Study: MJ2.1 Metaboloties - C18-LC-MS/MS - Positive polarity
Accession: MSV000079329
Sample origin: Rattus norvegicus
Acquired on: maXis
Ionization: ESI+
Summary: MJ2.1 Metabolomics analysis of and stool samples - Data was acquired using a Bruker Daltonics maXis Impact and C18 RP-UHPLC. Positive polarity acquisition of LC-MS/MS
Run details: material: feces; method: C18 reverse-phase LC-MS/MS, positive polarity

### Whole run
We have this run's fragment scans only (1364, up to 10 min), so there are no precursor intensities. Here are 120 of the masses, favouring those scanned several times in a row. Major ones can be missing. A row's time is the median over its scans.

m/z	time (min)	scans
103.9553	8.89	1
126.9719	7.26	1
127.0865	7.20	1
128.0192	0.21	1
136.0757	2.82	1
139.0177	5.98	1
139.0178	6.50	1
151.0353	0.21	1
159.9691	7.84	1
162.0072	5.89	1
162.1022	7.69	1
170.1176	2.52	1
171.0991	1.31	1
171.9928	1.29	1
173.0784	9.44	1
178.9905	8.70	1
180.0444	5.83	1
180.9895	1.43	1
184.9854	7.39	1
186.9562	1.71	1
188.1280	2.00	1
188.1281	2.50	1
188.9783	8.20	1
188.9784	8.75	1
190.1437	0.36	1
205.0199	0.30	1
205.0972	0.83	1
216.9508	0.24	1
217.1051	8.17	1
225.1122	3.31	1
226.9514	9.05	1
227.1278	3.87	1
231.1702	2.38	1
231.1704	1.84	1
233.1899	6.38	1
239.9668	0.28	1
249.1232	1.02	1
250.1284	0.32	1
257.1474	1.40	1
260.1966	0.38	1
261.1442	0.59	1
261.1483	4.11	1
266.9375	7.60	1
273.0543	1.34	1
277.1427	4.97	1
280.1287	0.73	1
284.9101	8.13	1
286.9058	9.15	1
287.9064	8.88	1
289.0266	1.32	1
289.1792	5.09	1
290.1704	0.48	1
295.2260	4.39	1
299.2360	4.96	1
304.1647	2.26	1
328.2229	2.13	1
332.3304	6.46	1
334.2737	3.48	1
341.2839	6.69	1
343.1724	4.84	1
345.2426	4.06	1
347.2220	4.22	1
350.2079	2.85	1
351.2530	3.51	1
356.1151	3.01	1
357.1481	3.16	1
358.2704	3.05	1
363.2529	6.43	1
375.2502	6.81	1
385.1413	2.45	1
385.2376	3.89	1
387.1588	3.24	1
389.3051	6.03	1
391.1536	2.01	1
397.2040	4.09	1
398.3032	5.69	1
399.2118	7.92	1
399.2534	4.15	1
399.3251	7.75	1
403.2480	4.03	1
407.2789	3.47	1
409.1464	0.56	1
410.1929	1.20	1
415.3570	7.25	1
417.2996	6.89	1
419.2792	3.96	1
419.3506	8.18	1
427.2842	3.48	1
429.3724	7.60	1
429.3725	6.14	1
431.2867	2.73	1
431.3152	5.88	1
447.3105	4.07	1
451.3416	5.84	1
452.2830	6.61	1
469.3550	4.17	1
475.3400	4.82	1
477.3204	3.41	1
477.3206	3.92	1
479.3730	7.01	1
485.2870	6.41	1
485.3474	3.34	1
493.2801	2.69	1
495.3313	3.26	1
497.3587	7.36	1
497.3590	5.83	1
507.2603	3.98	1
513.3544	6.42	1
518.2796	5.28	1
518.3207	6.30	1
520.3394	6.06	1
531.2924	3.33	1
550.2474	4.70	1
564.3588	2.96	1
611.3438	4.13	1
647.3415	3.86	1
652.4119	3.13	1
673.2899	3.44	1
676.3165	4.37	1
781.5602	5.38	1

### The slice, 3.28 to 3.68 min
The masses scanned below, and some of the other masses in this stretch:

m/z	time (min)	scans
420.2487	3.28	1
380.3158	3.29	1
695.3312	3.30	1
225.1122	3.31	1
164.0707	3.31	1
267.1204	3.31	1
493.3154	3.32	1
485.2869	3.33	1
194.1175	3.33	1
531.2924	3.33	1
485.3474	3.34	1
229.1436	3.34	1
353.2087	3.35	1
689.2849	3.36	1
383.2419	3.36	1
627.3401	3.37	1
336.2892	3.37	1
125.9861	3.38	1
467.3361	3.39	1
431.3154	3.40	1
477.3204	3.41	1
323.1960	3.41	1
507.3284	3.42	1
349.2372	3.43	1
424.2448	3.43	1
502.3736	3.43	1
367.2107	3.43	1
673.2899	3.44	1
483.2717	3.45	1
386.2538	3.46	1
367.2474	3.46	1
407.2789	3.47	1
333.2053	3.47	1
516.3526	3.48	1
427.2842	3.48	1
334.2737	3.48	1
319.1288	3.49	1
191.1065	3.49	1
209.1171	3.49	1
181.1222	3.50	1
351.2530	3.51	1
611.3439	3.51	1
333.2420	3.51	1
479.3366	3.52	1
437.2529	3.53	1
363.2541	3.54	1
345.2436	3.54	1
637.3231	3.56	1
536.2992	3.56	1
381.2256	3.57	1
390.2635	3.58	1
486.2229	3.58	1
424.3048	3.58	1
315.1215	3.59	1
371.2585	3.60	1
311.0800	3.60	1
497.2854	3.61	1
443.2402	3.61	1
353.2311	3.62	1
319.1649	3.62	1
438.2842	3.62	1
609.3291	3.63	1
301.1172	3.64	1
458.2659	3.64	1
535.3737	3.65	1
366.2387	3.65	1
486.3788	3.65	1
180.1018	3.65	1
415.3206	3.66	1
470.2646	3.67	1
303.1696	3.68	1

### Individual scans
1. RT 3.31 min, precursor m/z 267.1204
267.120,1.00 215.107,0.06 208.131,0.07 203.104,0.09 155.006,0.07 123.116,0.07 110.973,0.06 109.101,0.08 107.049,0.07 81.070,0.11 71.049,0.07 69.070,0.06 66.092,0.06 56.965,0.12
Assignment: Tentative composition C12H20NaO5+. Another ion of the same compound would help confirm this.

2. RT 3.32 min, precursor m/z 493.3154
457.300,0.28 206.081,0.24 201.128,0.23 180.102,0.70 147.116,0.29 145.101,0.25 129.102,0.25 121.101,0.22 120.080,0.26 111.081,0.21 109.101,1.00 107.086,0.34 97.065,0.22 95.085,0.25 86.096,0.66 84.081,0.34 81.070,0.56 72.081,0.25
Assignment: By mass alone: 147.116 C11H15+, 145.101 C11H13+, 121.101 C9H13+, 120.080 C8H10N+, 111.081 C7H11O+, 109.101 C8H13+, 107.086 C8H11+, 97.065 C6H9O+, 95.085 C7H11+, 86.096 C5H12N+, 84.081 C5H10N+, 81.070 C6H9+, 72.081 C4H10N+.

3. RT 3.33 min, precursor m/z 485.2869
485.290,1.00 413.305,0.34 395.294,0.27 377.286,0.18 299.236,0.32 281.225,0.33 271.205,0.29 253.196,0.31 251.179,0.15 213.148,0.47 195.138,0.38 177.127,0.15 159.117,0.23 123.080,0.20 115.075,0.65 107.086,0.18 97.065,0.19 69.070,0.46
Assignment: Tentative composition C27H42NaO6+.
Peak formulas, by exact mass:
69.070: C5H9+
97.065: C6H9O+
107.086: C8H11+
115.075: C6H11O2+
123.080: C8H11O+
159.117: C12H15+
177.127: C12H17O+
195.138: C12H19O2+
213.148: C12H21O3+
251.179: C19H23+
253.196: C19H25+
271.205: C19H27O+
485.290: C27H42NaO6+ (precursor)

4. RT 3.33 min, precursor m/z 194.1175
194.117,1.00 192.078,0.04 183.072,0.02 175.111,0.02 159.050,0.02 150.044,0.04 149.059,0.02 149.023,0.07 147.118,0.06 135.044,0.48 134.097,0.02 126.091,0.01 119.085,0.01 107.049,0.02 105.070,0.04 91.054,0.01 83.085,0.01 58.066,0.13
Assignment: Tentatively (4-carboxyphenyl)methyl-trimethylazanium, C[N+](C)(C)Cc1ccc(C(=O)O)cc1 (C11H16NO2, [M]+).
Peak formulas, by exact mass:
58.066: C3H8N+ (C8H8O2 lost)
105.070: C8H9+ (C3H7NO2 lost)
134.097: C9H12N+ (C2H4O2 lost)
135.044: C8H7O2+ (C3H9N lost)
194.117: C11H16NO2+ (precursor)
Candidates for C11H16NO2 [M]+, with the chance of each:
(4-carboxyphenyl)methyl-trimethylazanium, C[N+](C)(C)Cc1ccc(C(=O)O)cc1 (52%)
(3-carboxyphenyl)methyl-trimethylazanium, C[N+](C)(C)Cc1cccc(C(=O)O)c1 (6%)
other (42%)

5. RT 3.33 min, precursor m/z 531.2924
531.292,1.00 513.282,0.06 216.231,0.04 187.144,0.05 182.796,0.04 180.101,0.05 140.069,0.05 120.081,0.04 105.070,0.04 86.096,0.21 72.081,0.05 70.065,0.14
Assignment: Neutral losses: H2O to 513.282. By mass alone: 120.081 C8H10N+, 105.070 C8H9+, 86.096 C5H12N+, 72.081 C4H10N+, 70.065 C4H8N+.

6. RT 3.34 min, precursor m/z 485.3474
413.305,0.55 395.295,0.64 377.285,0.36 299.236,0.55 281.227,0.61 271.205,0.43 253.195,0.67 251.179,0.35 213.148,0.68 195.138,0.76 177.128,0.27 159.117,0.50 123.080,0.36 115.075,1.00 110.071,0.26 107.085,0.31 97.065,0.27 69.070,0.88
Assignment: By mass alone: 159.117 C12H15+, 115.075 C6H11O2+, 110.071 C5H8N3+, 107.085 C8H11+, 97.065 C6H9O+, 69.070 C5H9+.

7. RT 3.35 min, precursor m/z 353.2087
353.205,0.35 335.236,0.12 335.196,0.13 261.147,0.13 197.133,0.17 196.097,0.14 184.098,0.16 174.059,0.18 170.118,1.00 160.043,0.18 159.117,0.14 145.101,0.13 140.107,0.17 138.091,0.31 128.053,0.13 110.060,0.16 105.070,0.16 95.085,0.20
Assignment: Tentative composition C18H29N2O5+. A better scan would help confirm this.
Peak formulas, by exact mass:
95.085: C7H11+
105.070: C8H9+
110.060: C6H8NO+
138.091: C8H12NO+
140.107: C8H14NO+
145.101: C11H13+
159.117: C12H15+ (C6H14N2O5 lost)
170.118: C9H16NO2+ (C9H13NO3 lost)
184.098: C9H14NO3+ (C9H15NO2 lost)
196.097: C10H14NO3+ (C8H15NO2 lost)
197.133: C15H17+
335.196: C18H27N2O4+ (H2O lost)
353.205: C18H29N2O5+ (precursor)

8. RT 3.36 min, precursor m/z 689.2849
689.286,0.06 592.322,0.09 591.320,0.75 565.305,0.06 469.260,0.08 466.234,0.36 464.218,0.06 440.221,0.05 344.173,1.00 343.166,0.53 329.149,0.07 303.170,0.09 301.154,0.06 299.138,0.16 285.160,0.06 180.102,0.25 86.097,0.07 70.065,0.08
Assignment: By mass alone: 86.097 C5H12N+, 70.065 C4H8N+.

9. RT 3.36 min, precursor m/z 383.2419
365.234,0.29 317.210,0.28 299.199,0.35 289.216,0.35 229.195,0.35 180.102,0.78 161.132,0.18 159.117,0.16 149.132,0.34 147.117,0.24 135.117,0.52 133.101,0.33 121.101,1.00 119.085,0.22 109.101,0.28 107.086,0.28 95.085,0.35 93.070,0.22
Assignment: Tentative composition C21H35O6+. Another ion of the same compound would help confirm this.
Peak formulas, by exact mass:
93.070: C7H9+
95.085: C7H11+
107.086: C8H11+
109.101: C8H13+
119.085: C9H11+
121.101: C9H13+
133.101: C10H13+
135.117: C10H15+
147.117: C11H15+
149.132: C11H17+
159.117: C12H15+
161.132: C12H17+
229.195: C17H25+ (C4H10O6 lost)
289.216: C19H29O2+ (C2H6O4 lost)
299.199: C20H27O2+
317.210: C20H29O3+
365.234: C21H33O5+ (H2O lost)

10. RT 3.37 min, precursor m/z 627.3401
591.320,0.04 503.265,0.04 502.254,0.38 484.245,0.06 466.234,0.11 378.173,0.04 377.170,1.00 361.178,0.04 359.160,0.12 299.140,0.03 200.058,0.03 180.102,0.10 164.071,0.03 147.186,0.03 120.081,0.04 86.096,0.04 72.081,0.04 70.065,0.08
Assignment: Tentative composition C33H47N4O8+.
Peak formulas, by exact mass:
70.065: C4H8N+
120.081: C8H10N+
180.102: C10H14NO2+
359.160: C19H23N2O5+
377.170: C19H25N2O6+
466.234: C26H32N3O5+ (C7H15NO3 lost)
484.245: C26H34N3O6+ (C7H13NO2 lost)
502.254: C26H36N3O7+ (C7H11NO lost)

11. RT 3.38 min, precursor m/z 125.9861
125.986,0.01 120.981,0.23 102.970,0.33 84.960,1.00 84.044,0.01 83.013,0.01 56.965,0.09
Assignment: Likely calcium adduct ion: CaC3H4NO2+.

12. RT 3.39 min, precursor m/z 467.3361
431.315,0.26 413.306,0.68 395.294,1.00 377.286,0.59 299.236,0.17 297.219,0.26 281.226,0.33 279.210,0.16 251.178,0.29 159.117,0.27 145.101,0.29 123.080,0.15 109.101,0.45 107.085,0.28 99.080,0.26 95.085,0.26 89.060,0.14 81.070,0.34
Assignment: Neutral losses: 2 H2O to 431.315, 3 H2O to 413.306. By mass alone: 159.117 C12H15+, 145.101 C11H13+, 109.101 C8H13+, 107.085 C8H11+, 99.080 C6H11O+, 95.085 C7H11+, 89.060 C4H9O2+, 81.070 C6H9+.

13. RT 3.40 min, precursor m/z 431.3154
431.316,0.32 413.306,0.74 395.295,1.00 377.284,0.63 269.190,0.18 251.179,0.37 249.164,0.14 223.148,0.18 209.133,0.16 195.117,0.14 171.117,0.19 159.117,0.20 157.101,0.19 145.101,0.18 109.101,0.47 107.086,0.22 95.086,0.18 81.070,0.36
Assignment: Neutral losses: H2O to 413.306, 2 H2O to 395.295, 3 H2O to 377.284. By mass alone: 171.117 C13H15+, 159.117 C12H15+, 157.101 C12H13+, 145.101 C11H13+, 109.101 C8H13+, 107.086 C8H11+, 95.086 C7H11+, 81.070 C6H9+.

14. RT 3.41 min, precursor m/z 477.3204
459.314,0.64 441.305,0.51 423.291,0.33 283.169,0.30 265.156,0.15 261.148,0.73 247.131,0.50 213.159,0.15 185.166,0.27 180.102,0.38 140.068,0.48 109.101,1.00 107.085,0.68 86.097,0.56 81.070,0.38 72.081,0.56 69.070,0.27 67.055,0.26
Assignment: By mass alone: 109.101 C8H13+, 107.085 C8H11+, 86.097 C5H12N+, 81.070 C6H9+, 72.081 C4H10N+, 69.070 C5H9+, 67.055 C5H7+.

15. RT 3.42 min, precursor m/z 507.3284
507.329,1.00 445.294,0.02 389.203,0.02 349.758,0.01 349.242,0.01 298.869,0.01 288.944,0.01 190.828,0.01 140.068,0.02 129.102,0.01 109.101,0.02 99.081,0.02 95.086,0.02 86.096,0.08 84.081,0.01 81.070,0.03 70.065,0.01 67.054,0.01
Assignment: By mass alone: 109.101 C8H13+, 99.081 C6H11O+, 95.086 C7H11+, 86.096 C5H12N+, 84.081 C5H10N+, 81.070 C6H9+, 70.065 C4H8N+, 67.054 C5H7+.

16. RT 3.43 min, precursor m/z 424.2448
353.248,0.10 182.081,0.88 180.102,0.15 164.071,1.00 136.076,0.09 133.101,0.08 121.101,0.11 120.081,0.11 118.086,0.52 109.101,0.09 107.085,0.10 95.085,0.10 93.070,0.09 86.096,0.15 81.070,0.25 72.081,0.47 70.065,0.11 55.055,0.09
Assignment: Tentative composition C24H35NNaO4+. Another ion of the same compound would help confirm this.
Peak formulas, by exact mass:
55.055: C4H7+
70.065: C4H8N+
72.081: C4H10N+
81.070: C6H9+
86.096: C5H12N+
93.070: C7H9+
95.085: C7H11+
107.085: C8H11+
109.101: C8H13+
118.086: C5H12NO2+
120.081: C8H10N+
121.101: C9H13+
133.101: C10H13+
136.076: C8H10NO+
164.071: C9H10NO2+
180.102: C10H14NO2+
182.081: C9H12NO3+
353.248: C24H33O2+ (H2NNaO2 lost)

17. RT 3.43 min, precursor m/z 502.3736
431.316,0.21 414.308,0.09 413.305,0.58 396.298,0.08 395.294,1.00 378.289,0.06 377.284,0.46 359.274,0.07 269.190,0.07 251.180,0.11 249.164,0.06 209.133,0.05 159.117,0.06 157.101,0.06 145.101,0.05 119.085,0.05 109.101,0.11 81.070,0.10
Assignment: Likely formula C27H48O7 ([M+NH4]+, ion C27H52NO7+). Some main peaks are unassigned, so the spectrum may be mixed.

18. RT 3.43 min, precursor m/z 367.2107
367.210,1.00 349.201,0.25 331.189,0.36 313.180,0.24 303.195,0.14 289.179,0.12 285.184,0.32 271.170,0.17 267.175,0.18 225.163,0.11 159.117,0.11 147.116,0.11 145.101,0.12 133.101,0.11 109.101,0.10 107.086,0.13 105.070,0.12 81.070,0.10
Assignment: Ion formula C20H31O6+; adduct and structure open.
Peak formulas, by exact mass:
81.070: C6H9+
105.070: C8H9+
107.086: C8H11+
109.101: C8H13+
133.101: C10H13+
145.101: C11H13+
147.116: C11H15+
159.117: C12H15+
225.163: C17H21+
267.175: C19H23O+
271.170: C18H23O2+
285.184: C19H25O2+
289.179: C18H25O3+ (C2H6O3 lost)
303.195: C19H27O3+ (CH2O2 + H2O lost)
313.180: C20H25O3+ (3 H2O lost)
331.189: C20H27O4+ (2 H2O lost)
349.201: C20H29O5+ (H2O lost)
367.210: C20H31O6+ (precursor)

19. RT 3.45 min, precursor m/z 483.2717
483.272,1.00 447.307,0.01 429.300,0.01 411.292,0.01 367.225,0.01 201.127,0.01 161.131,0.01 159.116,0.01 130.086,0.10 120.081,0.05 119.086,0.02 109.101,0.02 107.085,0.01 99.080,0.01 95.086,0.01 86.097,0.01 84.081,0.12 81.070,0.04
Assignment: By mass alone: 159.116 C12H15+, 130.086 C6H12NO2+, 120.081 C8H10N+, 119.086 C9H11+, 109.101 C8H13+, 107.085 C8H11+, 95.086 C7H11+, 86.097 C5H12N+, 84.081 C5H10N+, 81.070 C6H9+.

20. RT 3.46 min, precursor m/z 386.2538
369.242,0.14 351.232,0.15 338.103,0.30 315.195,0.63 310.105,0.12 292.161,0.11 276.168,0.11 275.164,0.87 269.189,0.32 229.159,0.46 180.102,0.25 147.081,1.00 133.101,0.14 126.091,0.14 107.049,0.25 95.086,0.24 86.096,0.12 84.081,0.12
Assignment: Tentative composition C20H36NO6+. Another ion of the same compound would help confirm this.
Peak formulas, by exact mass:
95.086: C7H11+
107.049: C7H7O+
133.101: C10H13+
147.081: C10H11O+
180.102: C10H14NO2+
269.189: C19H25O+
275.164: C17H23O3+
315.195: C20H27O3+

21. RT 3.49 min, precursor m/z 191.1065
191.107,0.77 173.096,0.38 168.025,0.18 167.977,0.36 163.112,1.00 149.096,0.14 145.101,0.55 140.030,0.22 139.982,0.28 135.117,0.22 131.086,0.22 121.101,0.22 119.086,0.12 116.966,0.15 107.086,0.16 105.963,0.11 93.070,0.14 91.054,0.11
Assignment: Ion formula C12H15O2+; adduct and structure open.
Peak formulas, by exact mass:
91.054: C7H7+ (C5H8O2 lost)
93.070: C7H9+ (C5H6O2 lost)
107.086: C8H11+ (C4H4O2 lost)
119.086: C9H11+ (C3H4O2 lost)
121.101: C9H13+ (C3H2O2 lost)
131.086: C10H11+ (C2H4O2 lost)
135.117: C10H15+ (C2O2 lost)
145.101: C11H13+ (CH2O2 lost)
149.096: C10H13O+ (C2H2O lost)
163.112: C11H15O+ (CO lost)
173.096: C12H13O+ (H2O lost)
191.107: C12H15O2+ (precursor)

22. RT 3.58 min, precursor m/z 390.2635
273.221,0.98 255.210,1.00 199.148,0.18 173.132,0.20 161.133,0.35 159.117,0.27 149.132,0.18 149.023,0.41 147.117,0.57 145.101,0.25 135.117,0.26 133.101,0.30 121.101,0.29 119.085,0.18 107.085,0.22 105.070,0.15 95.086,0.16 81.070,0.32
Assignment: Ion formula C23H36NO4+; adduct and structure open.
Peak formulas, by exact mass:
81.070: C6H9+
95.086: C7H11+
105.070: C8H9+
107.085: C8H11+
119.085: C9H11+
121.101: C9H13+
133.101: C10H13+
135.117: C10H15+
145.101: C11H13+
147.117: C11H15+
149.023: C8H5O3+
149.132: C11H17+
159.117: C12H15+
161.133: C12H17+
173.132: C13H17+
199.148: C15H19+ (C8H17NO4 lost)
255.210: C19H27+ (C4H9NO4 lost)
273.221: C19H29O+ (C4H7NO3 lost)

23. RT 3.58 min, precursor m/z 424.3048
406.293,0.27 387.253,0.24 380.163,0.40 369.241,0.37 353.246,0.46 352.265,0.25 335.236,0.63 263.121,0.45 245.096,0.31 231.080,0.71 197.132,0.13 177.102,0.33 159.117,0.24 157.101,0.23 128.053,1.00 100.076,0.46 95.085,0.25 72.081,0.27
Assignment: Tentative composition C24H42NO5+.

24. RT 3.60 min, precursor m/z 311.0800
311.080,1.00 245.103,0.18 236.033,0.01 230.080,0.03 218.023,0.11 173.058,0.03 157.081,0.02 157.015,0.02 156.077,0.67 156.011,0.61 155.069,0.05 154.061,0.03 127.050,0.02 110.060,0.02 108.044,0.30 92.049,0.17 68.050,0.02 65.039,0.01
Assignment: Level 2: Sulfadimethoxine | C12H14N4O4S | [M+H]+ | COc1cc(NS(=O)(=O)c2ccc(N)cc2)nc(OC)n1 Alternative with the same formula: Sulfadoxine (COc1ncnc(NS(=O)(=O)c2ccc(N)cc2)c1OC). Compound class: Benzene and substituted derivatives.
Peak formulas, by exact mass:
65.039: C5H5+
92.049: C6H6N+
108.044: C6H6NO+
110.060: C6H8NO+
127.050: C5H7N2O2+ (C7H8N2O2S lost)
154.061: C6H8N3O2+ (C6H7NO2S lost)
156.011: C6H6NO2S+ (C6H9N3O2 lost)
156.077: C6H10N3O2+ (C6H5NO2S lost)
218.023: C6H8N3O4S+ (C6H7N lost)
245.103: C12H13N4O2+ (H2O2S lost)
311.080: C12H15N4O4S+ (precursor)

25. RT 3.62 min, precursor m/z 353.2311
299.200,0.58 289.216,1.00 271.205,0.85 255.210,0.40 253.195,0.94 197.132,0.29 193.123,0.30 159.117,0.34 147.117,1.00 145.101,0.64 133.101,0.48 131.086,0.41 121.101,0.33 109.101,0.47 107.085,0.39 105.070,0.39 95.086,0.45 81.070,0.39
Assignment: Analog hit: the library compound | C=CC1(C)CC(O)C2(CCC3C(C)(C(=O)O)CCCC3(C)C2=O)C1 | [M+H]+ | delta +18.0106 | +H2O. Ion formula C20H33O5+. The formula is firmer than the structure.
Peak formulas, by exact mass:
105.070: C8H9+
107.085: C8H11+
109.101: C8H13+
121.101: C9H13+
131.086: C10H11+
133.101: C10H13+
145.101: C11H13+
147.117: C11H15+
159.117: C12H15+ (C8H18O5 lost)
193.123: C12H17O2+ (C8H16O3 lost)
253.195: C19H25+
255.210: C19H27+
271.205: C19H27O+
289.216: C19H29O2+ (CH2O2 + H2O lost)
299.200: C20H27O2+ (3 H2O lost)

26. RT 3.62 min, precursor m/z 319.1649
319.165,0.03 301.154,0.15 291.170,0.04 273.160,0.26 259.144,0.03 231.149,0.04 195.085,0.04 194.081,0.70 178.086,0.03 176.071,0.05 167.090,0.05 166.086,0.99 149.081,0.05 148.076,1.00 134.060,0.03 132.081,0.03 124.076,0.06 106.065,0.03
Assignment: Likely formula C17H22N2O4 ([M+H]+, ion C17H23N2O4+).
Peak formulas, by exact mass:
124.076: C7H10NO+ (C10H13NO3 lost)
148.076: C9H10NO+ (C8H13NO3 lost)
166.086: C9H12NO2+ (C8H11NO2 lost)
176.071: C10H10NO2+ (C7H13NO2 lost)
194.081: C10H12NO3+ (C7H11NO lost)
231.149: C14H19N2O+ (C3H4O3 lost)
273.160: C16H21N2O2+ (CH2O2 lost)
301.154: C17H21N2O3+ (H2O lost)
319.165: C17H23N2O4+ (precursor)

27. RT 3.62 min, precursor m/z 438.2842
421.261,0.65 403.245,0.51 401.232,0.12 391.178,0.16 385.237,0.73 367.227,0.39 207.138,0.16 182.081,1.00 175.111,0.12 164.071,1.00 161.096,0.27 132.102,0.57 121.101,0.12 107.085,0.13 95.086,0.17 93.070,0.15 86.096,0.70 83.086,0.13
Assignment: Tentative composition C24H40NO6+.
Peak formulas, by exact mass:
83.086: C6H11+
93.070: C7H9+
95.086: C7H11+
107.085: C8H11+
121.101: C9H13+
161.096: C11H13O+
164.071: C9H10NO2+
175.111: C12H15O+
182.081: C9H12NO3+
207.138: C13H19O2+
367.227: C24H31O3+
385.237: C24H33O4+ (2 H2O + NH3 lost)

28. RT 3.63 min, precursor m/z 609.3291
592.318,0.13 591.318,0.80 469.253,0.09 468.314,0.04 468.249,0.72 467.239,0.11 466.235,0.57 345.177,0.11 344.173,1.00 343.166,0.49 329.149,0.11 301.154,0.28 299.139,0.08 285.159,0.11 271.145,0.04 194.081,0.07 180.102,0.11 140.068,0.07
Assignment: Likely formula C33H44N4O7 ([M+H]+, ion C33H45N4O7+). Class: Tetrapyrroles and derivatives.
Peak formulas, by exact mass:
180.102: C10H14NO2+
194.081: C10H12NO3+
271.145: C16H19N2O2+
285.159: C17H21N2O2+
299.139: C17H19N2O3+
301.154: C17H21N2O3+
329.149: C18H21N2O4+
343.166: C19H23N2O4+
344.173: C19H24N2O4+•
466.235: C26H32N3O5+ (C7H13NO2 lost)
468.249: C26H34N3O5+ (C7H11NO2 lost)
591.318: C33H43N4O6+ (H2O lost)

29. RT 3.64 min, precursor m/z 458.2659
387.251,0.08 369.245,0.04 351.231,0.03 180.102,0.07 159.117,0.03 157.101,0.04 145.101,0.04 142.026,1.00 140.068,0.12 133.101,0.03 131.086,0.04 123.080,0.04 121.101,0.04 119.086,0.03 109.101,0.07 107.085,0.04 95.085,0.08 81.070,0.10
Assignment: By mass alone: 109.101 C8H13+, 95.085 C7H11+, 81.070 C6H9+.

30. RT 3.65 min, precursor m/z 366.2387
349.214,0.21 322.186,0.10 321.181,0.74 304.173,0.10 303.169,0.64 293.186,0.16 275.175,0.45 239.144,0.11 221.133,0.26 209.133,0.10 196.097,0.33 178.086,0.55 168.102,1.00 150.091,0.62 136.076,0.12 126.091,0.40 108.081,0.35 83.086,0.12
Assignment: C19H32N3O4+ fits the precursor's mass; [M+H]+ of C19H31N3O4. Structure not assigned.
Peak formulas, by exact mass:
83.086: C6H11+
108.081: C7H10N+
126.091: C7H12NO+
136.076: C8H10NO+
150.091: C9H12NO+
168.102: C9H14NO2+ (C10H18N2O2 lost)
178.086: C10H12NO2+ (C9H20N2O2 lost)
196.097: C10H14NO3+ (C9H18N2O lost)
209.133: C16H17+
221.133: C17H17+
239.144: C17H19O+
275.175: C16H23N2O2+ (C3H9NO2 lost)
293.186: C16H25N2O3+ (C3H7NO lost)
303.169: C17H23N2O3+
321.181: C17H25N2O4+ (C2H7N lost)
349.214: C19H29N2O4+ (NH3 lost)

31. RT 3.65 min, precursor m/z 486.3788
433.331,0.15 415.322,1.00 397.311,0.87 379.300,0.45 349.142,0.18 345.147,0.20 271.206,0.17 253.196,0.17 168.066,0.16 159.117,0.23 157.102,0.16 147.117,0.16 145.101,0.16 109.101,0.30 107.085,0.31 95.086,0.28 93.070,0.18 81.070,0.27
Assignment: Likely formula C27H48O6 ([M+NH4]+, ion C27H52NO6+). Class: Steroids and steroid derivatives.
Peak formulas, by exact mass:
81.070: C6H9+
93.070: C7H9+
95.086: C7H11+
107.085: C8H11+
109.101: C8H13+
145.101: C11H13+
147.117: C11H15+
157.102: C12H13+
159.117: C12H15+
168.066: C8H10NO3+
253.196: C19H25+
397.311: C27H41O2+
415.322: C27H43O3+
433.331: C27H45O4+ (2 H2O + NH3 lost)

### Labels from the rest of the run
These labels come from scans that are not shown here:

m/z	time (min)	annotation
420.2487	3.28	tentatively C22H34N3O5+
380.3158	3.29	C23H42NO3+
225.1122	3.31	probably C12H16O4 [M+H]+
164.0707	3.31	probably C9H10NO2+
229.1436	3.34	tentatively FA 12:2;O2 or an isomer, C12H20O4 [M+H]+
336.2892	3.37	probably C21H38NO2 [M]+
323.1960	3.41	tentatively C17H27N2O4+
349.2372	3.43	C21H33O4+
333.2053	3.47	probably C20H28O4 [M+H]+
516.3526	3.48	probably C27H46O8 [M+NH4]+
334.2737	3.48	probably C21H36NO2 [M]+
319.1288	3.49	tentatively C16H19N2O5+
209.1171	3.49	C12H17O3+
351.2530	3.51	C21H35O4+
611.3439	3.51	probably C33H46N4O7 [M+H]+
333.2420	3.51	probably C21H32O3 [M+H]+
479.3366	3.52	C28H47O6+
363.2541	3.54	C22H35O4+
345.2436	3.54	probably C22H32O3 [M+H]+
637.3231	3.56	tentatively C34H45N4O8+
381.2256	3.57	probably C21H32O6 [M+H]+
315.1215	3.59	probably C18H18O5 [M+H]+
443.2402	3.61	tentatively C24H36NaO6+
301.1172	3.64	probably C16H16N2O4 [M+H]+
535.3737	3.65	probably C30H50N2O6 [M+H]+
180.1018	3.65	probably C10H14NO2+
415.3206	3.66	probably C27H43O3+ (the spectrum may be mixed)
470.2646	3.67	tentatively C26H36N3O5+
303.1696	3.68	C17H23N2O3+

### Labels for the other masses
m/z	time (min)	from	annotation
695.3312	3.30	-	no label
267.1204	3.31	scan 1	tentatively C12H20NaO5+
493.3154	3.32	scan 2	no label
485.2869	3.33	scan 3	tentatively C27H42NaO6+
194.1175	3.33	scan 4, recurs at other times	tentatively (4-carboxyphenyl)methyl-trimethylazanium, C11H16NO2 [M]+, usually a lab contaminant (perhaps background, or a peak's tail)
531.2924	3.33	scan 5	no label
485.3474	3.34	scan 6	no label
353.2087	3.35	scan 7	tentatively C18H29N2O5+
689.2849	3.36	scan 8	no label
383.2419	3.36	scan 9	tentatively C21H35O6+
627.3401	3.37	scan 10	tentatively C33H47N4O8+
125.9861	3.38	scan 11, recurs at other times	probably a calcium adduct ion (perhaps background, or a peak's tail)
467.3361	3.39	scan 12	no label
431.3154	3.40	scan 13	no label
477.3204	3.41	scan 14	no label
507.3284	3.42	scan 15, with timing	probably [M+Na]+ of the molecule that gives 502.3736 (C27H48O7)
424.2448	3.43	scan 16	tentatively C24H35NNaO4+
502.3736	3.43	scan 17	probably C27H48O7 [M+NH4]+ (the spectrum may be mixed)
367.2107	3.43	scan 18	C20H31O6+
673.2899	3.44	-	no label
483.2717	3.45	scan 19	no label
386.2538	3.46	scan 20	tentatively C20H36NO6+
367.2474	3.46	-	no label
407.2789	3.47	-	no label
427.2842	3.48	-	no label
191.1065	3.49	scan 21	C12H15O2+
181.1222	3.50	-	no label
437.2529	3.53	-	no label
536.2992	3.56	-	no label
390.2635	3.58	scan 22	C23H36NO4+
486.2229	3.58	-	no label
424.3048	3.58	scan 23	tentatively C24H42NO5+
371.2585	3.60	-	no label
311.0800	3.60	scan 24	putatively Sulfadimethoxine or an isomer, C12H14N4O4S [M+H]+, often an added standard
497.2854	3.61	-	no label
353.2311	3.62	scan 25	C20H33O5+
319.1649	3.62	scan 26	probably C17H22N2O4 [M+H]+
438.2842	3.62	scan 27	tentatively C24H40NO6+
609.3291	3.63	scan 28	probably C33H44N4O7 [M+H]+
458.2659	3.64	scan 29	no label
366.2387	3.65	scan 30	probably C19H31N3O4 [M+H]+
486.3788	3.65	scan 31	probably C27H48O6 [M+NH4]+

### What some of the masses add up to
- At 3.43 min, 2 masses probably come from one molecule, C27H48O7: 502.3736 [M+NH4]+ and 507.3284 [M+Na]+.